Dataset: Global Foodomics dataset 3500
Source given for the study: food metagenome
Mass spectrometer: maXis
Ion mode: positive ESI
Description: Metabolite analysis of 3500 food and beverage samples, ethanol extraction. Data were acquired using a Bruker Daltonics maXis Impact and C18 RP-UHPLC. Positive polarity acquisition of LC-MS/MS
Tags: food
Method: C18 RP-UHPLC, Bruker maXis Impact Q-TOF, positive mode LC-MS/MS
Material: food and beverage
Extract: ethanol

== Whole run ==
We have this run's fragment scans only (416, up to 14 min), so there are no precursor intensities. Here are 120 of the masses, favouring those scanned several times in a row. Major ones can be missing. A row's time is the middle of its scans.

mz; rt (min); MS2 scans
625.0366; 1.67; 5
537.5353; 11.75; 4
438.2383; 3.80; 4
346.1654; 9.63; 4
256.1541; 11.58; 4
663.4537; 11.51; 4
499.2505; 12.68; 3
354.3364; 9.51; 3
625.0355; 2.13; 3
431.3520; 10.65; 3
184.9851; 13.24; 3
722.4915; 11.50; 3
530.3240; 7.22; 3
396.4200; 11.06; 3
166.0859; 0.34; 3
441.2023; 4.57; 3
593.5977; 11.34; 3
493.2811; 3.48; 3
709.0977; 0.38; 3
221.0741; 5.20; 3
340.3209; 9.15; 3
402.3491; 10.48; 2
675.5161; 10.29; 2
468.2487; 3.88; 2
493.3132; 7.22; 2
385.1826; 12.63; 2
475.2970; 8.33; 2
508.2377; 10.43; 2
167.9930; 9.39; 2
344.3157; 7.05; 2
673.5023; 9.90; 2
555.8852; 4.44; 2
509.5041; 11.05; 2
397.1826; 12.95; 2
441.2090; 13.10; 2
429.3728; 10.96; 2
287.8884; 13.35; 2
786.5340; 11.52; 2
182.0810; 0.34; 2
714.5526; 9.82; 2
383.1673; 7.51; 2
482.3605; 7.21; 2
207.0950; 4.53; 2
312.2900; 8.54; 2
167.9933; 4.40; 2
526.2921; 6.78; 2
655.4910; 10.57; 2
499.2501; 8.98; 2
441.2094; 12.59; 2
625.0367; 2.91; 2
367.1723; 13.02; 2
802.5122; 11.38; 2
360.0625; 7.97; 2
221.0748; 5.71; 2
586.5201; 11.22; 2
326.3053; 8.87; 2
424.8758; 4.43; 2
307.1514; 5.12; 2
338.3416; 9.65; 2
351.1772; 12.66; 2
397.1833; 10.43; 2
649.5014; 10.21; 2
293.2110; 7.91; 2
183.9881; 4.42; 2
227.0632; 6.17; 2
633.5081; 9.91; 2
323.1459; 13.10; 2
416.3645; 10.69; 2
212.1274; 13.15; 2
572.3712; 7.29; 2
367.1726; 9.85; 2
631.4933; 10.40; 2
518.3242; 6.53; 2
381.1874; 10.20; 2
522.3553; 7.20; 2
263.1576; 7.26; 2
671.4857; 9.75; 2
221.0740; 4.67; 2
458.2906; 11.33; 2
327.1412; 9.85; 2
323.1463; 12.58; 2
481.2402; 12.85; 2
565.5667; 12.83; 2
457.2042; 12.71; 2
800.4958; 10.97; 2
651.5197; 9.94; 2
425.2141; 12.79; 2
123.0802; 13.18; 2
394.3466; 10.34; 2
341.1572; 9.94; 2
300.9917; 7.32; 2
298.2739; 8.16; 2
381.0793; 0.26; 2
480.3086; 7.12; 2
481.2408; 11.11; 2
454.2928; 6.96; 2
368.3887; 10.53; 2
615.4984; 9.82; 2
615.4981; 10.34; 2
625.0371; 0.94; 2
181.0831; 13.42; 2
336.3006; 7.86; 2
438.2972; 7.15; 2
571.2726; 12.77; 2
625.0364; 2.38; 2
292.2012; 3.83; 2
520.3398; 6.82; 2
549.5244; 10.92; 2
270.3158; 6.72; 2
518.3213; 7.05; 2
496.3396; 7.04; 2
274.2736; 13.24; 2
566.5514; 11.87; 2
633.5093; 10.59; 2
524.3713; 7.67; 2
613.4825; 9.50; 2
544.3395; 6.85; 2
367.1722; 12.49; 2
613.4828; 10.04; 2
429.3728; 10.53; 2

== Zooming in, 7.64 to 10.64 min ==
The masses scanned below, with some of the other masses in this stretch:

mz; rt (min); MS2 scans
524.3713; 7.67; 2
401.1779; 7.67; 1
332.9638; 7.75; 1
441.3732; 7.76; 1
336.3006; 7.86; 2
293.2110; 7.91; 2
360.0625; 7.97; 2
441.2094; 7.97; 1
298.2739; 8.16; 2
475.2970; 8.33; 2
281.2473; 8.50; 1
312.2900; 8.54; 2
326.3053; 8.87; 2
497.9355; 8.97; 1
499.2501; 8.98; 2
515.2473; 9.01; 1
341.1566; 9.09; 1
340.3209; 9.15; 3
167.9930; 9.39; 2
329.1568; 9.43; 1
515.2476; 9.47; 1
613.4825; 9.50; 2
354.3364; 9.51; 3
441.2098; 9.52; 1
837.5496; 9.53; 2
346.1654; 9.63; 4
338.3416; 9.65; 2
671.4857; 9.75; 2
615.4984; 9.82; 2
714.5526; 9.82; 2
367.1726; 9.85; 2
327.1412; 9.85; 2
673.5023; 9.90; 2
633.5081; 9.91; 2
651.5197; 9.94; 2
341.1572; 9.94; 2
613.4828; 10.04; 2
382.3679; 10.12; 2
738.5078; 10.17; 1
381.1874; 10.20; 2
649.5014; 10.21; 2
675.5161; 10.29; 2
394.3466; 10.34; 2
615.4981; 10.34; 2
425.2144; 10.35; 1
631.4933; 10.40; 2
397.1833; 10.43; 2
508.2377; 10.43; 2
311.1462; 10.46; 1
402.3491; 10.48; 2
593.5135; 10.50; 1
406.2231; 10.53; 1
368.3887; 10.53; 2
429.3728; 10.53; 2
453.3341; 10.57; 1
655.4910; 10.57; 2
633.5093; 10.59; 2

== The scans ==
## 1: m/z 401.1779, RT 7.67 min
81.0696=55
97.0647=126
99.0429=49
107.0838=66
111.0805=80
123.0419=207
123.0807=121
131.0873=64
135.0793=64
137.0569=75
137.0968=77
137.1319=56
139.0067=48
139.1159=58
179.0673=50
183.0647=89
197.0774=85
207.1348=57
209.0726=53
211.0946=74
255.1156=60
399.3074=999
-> Low-mass fragments fit 137.1319 C10H17+, 111.0805 C7H11O+, 97.0647 C6H9O+, 81.0696 C6H9+.

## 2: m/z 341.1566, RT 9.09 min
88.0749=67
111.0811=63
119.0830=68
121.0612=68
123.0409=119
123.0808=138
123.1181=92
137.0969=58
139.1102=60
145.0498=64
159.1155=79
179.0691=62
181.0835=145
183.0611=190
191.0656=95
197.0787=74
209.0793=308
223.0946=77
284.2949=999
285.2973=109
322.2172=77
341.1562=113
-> Tentative composition C15H26NaO7+. The call may need more than this one scan.

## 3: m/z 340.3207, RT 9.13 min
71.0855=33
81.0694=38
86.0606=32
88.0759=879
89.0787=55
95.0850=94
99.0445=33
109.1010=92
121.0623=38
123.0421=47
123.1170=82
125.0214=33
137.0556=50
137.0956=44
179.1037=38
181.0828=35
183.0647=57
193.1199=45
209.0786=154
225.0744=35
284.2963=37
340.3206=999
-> Ion formula C21H42NO2+; adduct and structure open. A better scan would help confirm this.
Peak formulas, by exact mass:
340.3206 C21H42NO2+ precursor
137.0956 C9H13O+
123.1170 C9H15+
109.1010 C8H13+
95.0850 C7H11+
88.0759 C4H10NO+
81.0694 C6H9+

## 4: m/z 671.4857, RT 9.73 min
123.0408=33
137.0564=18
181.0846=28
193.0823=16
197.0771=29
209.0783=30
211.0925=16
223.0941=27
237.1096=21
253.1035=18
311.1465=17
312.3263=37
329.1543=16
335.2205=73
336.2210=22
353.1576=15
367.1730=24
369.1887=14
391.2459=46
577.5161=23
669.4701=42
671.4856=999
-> Tentative composition C39H68NaO7+.
Peak formulas, by exact mass:
671.4856 C39H68NaO7+ precursor
367.1730 C17H28NaO7+
335.2205 C20H31O4+
311.1465 C14H24NaO6+
253.1035 C11H18NaO5+
223.0941 C10H16NaO4+
193.0823 C9H14NaO3+
181.0846 C10H13O3+

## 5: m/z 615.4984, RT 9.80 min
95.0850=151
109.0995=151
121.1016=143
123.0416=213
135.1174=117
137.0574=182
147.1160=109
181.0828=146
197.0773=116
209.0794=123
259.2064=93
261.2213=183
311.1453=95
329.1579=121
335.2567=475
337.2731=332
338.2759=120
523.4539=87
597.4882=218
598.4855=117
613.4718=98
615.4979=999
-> C39H67O5+; most likely C39H66O5 as [M+H]+. No structure assigned.

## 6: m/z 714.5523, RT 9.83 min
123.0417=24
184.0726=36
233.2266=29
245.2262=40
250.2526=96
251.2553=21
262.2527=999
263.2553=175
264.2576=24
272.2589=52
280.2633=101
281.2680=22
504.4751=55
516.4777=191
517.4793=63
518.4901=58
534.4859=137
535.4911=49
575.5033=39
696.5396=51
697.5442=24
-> A weak lead: HexCer 34:2;O3, C40H75NO9, [M+H]+.
Peak formulas, by exact mass:
696.5396 C40H74NO8+
534.4859 C34H64NO3+
516.4777 C34H62NO2+
504.4751 C33H62NO2+
280.2633 C18H34NO+
272.2589 C16H34NO2+
262.2527 C18H32N+
250.2526 C17H32N+
245.2262 C18H29+

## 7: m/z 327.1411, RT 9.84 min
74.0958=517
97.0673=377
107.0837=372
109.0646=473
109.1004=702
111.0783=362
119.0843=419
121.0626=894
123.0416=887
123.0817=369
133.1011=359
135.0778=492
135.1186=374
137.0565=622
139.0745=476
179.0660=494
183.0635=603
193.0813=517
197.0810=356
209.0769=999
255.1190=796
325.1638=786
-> Tentative composition C14H24NaO7+. The call may need more than this one scan.
Peak formulas, by exact mass:
255.1190 C11H20NaO5+
197.0810 C10H13O4+
183.0635 C7H12NaO4+
139.0745 C8H11O2+
135.0778 C7H12NaO+
133.1011 C10H13+
121.0626 C6H10NaO+
111.0783 C5H12NaO+
109.1004 C8H13+
109.0646 C7H9O+

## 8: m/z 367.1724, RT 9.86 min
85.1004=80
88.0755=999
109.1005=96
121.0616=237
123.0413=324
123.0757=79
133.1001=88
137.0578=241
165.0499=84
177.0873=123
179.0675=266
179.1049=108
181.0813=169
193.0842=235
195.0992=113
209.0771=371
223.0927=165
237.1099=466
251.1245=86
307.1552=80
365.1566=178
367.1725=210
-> Tentative composition C17H28NaO7+. The call may need more than this one scan.
Peak formulas, by exact mass:
367.1725 C17H28NaO7+ precursor
251.1245 C12H20NaO4+
195.0992 C9H16NaO3+
193.0842 C9H14NaO3+
179.1049 C9H16NaO2+
179.0675 C8H12NaO3+
177.0873 C9H14NaO2+
133.1001 C10H13+
121.0616 C6H10NaO+
109.1005 C8H13+
85.1004 C6H13+

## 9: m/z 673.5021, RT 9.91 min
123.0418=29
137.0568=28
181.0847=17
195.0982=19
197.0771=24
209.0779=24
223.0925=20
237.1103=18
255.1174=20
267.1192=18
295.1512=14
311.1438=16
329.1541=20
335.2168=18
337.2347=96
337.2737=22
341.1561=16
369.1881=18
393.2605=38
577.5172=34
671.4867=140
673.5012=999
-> Tentative composition C39H70NaO7+.
Peak formulas, by exact mass:
673.5012 C39H70NaO7+ precursor
393.2605 C21H38NaO5+
369.1881 C17H30NaO7+
341.1561 C15H26NaO7+
337.2737 C21H37O3+
337.2347 C18H34NaO4+
295.1512 C14H24NaO5+
267.1192 C12H20NaO5+
195.0982 C9H16NaO3+
181.0847 C10H13O3+

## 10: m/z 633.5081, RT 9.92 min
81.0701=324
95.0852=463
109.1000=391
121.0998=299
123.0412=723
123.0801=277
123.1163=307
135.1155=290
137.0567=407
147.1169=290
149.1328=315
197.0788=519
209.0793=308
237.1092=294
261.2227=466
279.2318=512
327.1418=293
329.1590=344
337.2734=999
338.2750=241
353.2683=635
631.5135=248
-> Tentative composition C39H69O6+.

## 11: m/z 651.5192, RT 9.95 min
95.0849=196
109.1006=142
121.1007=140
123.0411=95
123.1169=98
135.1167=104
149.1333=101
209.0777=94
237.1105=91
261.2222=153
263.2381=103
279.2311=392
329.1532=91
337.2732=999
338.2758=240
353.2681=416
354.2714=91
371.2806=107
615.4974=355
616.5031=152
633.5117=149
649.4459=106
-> Tentative composition C39H71O7+.
Peak formulas, by exact mass:
615.4974 C39H67O5+
353.2681 C21H37O4+
337.2732 C21H37O3+
279.2311 C18H31O2+
135.1167 C10H15+
123.1169 C9H15+
121.1007 C9H13+
109.1006 C8H13+
95.0849 C7H11+

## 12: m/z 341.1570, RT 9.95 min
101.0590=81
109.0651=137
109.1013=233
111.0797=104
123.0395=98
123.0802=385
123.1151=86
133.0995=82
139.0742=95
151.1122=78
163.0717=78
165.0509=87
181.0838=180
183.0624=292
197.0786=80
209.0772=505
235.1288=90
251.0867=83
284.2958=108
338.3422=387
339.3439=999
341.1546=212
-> Tentative composition C15H26NaO7+. Another ion of the same compound would help confirm this.
Peak formulas, by exact mass:
341.1546 C15H26NaO7+ precursor
197.0786 C8H14NaO4+
183.0624 C7H12NaO4+
181.0838 C8H14NaO3+
151.1122 C10H15O+
139.0742 C8H11O2+
111.0797 C7H11O+
109.1013 C8H13+
109.0651 C7H9O+
101.0590 C5H9O2+

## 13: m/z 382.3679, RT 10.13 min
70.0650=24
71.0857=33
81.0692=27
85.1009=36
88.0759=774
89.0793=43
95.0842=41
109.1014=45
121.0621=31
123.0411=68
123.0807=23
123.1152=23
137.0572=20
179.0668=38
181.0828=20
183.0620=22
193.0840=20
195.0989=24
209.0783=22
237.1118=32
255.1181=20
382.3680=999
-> Tentative composition C24H48NO2+. A better scan would help confirm this.
Peak formulas, by exact mass:
382.3680 C24H48NO2+ precursor
109.1014 C8H13+
88.0759 C4H10NO+
85.1009 C6H13+
71.0857 C5H11+

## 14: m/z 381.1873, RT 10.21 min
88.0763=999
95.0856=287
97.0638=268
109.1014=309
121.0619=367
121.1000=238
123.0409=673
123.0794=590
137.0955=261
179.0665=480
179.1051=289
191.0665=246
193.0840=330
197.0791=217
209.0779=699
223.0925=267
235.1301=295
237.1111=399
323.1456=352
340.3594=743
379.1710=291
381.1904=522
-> Precursor loses C6H10O4 to 235.1301. Low-mass fragments fit 109.1014 C8H13+, 95.0856 C7H11+.

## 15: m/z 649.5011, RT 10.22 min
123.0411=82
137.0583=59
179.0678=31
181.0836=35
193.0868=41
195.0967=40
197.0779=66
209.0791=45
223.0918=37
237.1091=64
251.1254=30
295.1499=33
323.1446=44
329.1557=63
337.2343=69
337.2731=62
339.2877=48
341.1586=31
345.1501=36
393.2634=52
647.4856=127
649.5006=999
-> Tentative composition C37H70NaO7+. A better scan would help confirm this.
Peak formulas, by exact mass:
649.5006 C37H70NaO7+ precursor
337.2731 C21H37O3+
337.2343 C18H34NaO4+
329.1557 C14H26NaO7+
295.1499 C14H24NaO5+
251.1254 C12H20NaO4+
197.0779 C8H14NaO4+
181.0836 C8H14NaO3+
179.0678 C8H12NaO3+

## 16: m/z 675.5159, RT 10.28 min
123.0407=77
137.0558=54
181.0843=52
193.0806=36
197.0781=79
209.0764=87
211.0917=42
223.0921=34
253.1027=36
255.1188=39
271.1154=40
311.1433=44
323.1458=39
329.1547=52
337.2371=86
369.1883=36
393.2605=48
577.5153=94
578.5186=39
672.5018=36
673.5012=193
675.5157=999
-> Tentative composition C39H72NaO7+. A better scan would help confirm this.

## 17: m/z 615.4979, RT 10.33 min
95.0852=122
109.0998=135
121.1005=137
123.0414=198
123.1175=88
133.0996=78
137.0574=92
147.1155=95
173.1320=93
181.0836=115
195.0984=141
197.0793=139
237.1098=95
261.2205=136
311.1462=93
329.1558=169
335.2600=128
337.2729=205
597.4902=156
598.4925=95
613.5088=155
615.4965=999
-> C39H67O5+; most likely C39H66O5 as [M+H]+. No structure assigned.

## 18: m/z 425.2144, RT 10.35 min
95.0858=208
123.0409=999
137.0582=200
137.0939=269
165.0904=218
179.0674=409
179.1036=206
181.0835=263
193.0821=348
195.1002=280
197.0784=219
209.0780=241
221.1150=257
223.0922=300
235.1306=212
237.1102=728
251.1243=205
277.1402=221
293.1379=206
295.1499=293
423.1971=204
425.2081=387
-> C20H34NaO8+; most likely C20H34O8 as [M+Na]+. No structure assigned.
Peak formulas, by exact mass:
277.1402 C14H22NaO4+
251.1243 C12H20NaO4+
235.1306 C12H20NaO3+
221.1150 C11H18NaO3+
197.0784 C8H14NaO4+
181.0835 C8H14NaO3+
179.1036 C9H16NaO2+
179.0674 C8H12NaO3+
165.0904 C10H13O2+
137.0939 C7H14NaO+
95.0858 C7H11+

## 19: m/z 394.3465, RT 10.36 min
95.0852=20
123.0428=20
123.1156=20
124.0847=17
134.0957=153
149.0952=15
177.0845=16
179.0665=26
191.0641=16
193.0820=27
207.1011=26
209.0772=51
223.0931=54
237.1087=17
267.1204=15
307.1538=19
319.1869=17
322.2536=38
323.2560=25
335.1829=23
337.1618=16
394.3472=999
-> Likely DODPA, CC(C)(C)CC(C)(C)c1ccc(Nc2ccc(C(C)(C)CC(C)(C)C)cc2)cc1 (C28H43N, [M+H]+).

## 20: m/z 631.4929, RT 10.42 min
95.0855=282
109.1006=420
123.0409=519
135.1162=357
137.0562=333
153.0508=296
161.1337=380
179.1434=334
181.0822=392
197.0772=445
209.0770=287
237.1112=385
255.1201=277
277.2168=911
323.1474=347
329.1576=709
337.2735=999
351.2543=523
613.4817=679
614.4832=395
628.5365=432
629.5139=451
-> Tentative composition C39H67O6+.

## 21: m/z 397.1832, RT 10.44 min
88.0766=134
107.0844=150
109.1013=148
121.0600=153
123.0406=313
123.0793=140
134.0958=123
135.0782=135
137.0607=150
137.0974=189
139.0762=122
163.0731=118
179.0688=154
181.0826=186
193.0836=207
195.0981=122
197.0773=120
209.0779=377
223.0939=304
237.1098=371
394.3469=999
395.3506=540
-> Ion formula C18H30NaO8+; adduct and structure open. A better scan would help confirm this.

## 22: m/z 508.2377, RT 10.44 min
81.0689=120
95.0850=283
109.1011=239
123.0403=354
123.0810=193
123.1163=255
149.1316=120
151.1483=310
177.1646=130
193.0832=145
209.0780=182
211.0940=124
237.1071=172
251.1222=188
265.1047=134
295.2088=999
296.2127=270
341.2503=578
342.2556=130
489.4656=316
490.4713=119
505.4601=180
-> Low-mass fragments fit 151.1483 C11H19+, 149.1316 C11H17+, 123.1163 C9H15+, 109.1011 C8H13+, 95.0850 C7H11+.

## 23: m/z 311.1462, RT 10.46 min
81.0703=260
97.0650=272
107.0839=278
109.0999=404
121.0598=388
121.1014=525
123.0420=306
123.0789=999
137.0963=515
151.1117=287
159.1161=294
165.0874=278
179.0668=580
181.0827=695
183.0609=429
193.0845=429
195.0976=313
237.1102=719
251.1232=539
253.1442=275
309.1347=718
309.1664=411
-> Tentative composition C14H24NaO6+. A better scan would help confirm this.

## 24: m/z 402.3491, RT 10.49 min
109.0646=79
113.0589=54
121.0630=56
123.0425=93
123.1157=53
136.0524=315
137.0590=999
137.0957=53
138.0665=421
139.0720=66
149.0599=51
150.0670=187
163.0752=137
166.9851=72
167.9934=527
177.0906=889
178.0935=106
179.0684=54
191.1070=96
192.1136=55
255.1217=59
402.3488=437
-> Low-mass fragments fit 137.0957 C9H13O+, 109.0646 C7H9O+.

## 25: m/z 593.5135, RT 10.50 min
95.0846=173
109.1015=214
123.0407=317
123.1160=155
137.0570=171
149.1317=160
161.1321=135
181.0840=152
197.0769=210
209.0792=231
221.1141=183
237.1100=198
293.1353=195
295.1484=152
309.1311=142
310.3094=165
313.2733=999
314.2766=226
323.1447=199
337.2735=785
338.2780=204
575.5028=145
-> C37H69O5+; most likely C37H68O5 as [M+H]+. No structure assigned.

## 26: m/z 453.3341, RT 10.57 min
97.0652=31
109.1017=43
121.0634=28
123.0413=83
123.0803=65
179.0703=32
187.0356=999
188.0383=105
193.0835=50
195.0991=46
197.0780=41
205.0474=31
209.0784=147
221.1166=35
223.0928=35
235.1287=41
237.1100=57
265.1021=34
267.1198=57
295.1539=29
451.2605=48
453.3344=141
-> Tentative composition C28H46NaO3+.
Candidates for C28H46O3 [M+Na]+, with the chance of each:
Cc1cc(O)c(C=O)c2c1OC(C)(CCCC(C)CCCC(C)CCCC(C)C)CC2: 0.11
CC(=CCC1=C(O)C(C)=C(C)C(=O)C1=O)CCCC(C)CCCC(C)CCCC(C)C: 0.06
Cc1c(O)cc2c(c1C)OC(C)(CCCC(C)CCCC(C)CCCC(C)C)CC2=O: 0.05
CC(=O)c1c(O)ccc2c1OC(C)(CCCC(C)CCCC(C)CCCC(C)C)CC2: 0.05
Cc1c(O)cc2c(c1C=O)OC(C)(CCCC(C)CCCC(C)CCCC(C)C)CC2: 0.05
something else: 0.68
Peak formulas, by exact mass:
453.3344 C28H46NaO3+ precursor
195.0991 C9H16NaO3+
193.0835 C9H14NaO3+
187.0356 C9H8NaO3+
109.1017 C8H13+

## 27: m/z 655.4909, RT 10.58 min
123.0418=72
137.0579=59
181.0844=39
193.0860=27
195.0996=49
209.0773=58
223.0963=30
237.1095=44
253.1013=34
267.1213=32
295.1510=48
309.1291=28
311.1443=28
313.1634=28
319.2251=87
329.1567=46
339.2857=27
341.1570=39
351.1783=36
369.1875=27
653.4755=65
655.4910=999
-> C39H68NaO6+; most likely C39H68O6 as [M+Na]+. No structure assigned. A better scan would help confirm this.
Peak formulas, by exact mass:
655.4910 C39H68NaO6+ precursor
339.2857 C19H40NaO3+
313.1634 C16H25O6+
309.1291 C14H22NaO6+
295.1510 C14H24NaO5+
267.1213 C14H19O5+
223.0963 C12H15O4+
195.0996 C9H16NaO3+
193.0860 C11H13O3+

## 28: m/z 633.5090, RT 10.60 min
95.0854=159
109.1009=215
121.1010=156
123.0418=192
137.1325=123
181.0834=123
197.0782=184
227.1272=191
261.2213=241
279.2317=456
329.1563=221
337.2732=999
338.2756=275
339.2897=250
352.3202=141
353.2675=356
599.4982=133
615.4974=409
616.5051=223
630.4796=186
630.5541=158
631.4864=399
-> Elutes with scan 27, and together they fit one molecule, C39H68O6, as [M+Na]+ there and [M+H]+ here. Tentatively CCCCCC=CCC=CCCCCCCCC(=O)OCC(COO)OC(=O)CCCCCCCC=CCC=CCCCCC or a related isomer (C39H68O6, [M+H]+).
Peak formulas, by exact mass:
616.5051 C39H68O5+•
615.4974 C39H67O5+
353.2675 C21H37O4+
339.2897 C21H39O3+
337.2732 C21H37O3+
279.2317 C18H31O2+
261.2213 C18H29O+
227.1272 C12H19O4+
137.1325 C10H17+
121.1010 C9H13+
109.1009 C8H13+
95.0854 C7H11+

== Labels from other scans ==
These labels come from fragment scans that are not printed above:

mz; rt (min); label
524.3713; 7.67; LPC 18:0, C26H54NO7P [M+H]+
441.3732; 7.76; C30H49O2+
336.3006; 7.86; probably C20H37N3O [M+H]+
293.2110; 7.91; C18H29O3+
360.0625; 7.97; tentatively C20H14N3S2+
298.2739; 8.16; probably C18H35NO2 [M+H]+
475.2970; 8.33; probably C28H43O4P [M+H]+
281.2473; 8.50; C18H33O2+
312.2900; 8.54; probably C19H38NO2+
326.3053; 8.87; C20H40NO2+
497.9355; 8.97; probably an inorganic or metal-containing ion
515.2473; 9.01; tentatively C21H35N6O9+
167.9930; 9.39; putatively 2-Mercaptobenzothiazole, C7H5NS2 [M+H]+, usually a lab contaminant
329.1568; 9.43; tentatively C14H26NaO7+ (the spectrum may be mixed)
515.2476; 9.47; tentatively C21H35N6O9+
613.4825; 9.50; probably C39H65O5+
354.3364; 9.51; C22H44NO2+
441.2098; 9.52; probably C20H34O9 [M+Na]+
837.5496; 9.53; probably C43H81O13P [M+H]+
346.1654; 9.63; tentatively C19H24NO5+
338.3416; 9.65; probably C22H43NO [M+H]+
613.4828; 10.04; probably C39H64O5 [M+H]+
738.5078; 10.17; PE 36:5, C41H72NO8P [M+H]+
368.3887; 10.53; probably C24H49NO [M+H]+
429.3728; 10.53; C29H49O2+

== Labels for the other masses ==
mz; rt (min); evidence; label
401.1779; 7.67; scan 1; unknown
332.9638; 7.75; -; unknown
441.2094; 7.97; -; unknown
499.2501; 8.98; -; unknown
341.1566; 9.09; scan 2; tentatively C15H26NaO7+
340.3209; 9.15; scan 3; probably C21H42NO2+
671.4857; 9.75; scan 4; tentatively C39H68NaO7+
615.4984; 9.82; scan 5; probably C39H66O5 [M+H]+
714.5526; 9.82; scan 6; tentatively HexCer 34:2;O3, C40H75NO9 [M+H]+
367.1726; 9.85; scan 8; tentatively C17H28NaO7+
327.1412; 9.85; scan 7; tentatively C14H24NaO7+
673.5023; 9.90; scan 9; tentatively C39H70NaO7+
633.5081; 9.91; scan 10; tentatively C39H69O6+
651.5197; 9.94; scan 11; tentatively C39H71O7+
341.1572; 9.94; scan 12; tentatively C15H26NaO7+
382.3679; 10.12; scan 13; tentatively C24H48NO2+
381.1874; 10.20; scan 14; unknown
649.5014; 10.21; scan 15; tentatively C37H70NaO7+
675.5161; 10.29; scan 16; tentatively C39H72NaO7+
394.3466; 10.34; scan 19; likely DODPA, C28H43N [M+H]+, usually a lab contaminant
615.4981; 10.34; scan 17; probably C39H66O5 [M+H]+
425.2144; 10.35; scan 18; probably C20H34O8 [M+Na]+
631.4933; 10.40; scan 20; tentatively C39H67O6+
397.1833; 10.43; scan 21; probably C18H30NaO8+
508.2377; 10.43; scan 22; unknown
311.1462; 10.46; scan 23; tentatively C14H24NaO6+
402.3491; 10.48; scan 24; unknown
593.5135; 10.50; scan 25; probably C37H68O5 [M+H]+
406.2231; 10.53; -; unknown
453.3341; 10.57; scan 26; tentatively C28H46NaO3+
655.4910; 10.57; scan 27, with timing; probably [M+Na]+ of the molecule that gives 633.5093 (C39H68O6)
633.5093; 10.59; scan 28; tentatively CCCCCC=CCC=CCCCCCCCC(=O)OCC(COO)OC(=O)CCCCCCCC=CCC=CCCCCC or an isomer, C39H68O6 [M+H]+

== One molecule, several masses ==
- At 10.59 min, 2 masses probably come from one molecule, tentatively CCCCCC=CCC=CCCCCCCCC(=O)OCC(COO)OC(=O)CCCCCCCC=CCC=CCCCCC or an isomer (C39H68O6): 633.5093 [M+H]+ and 655.4910 [M+Na]+.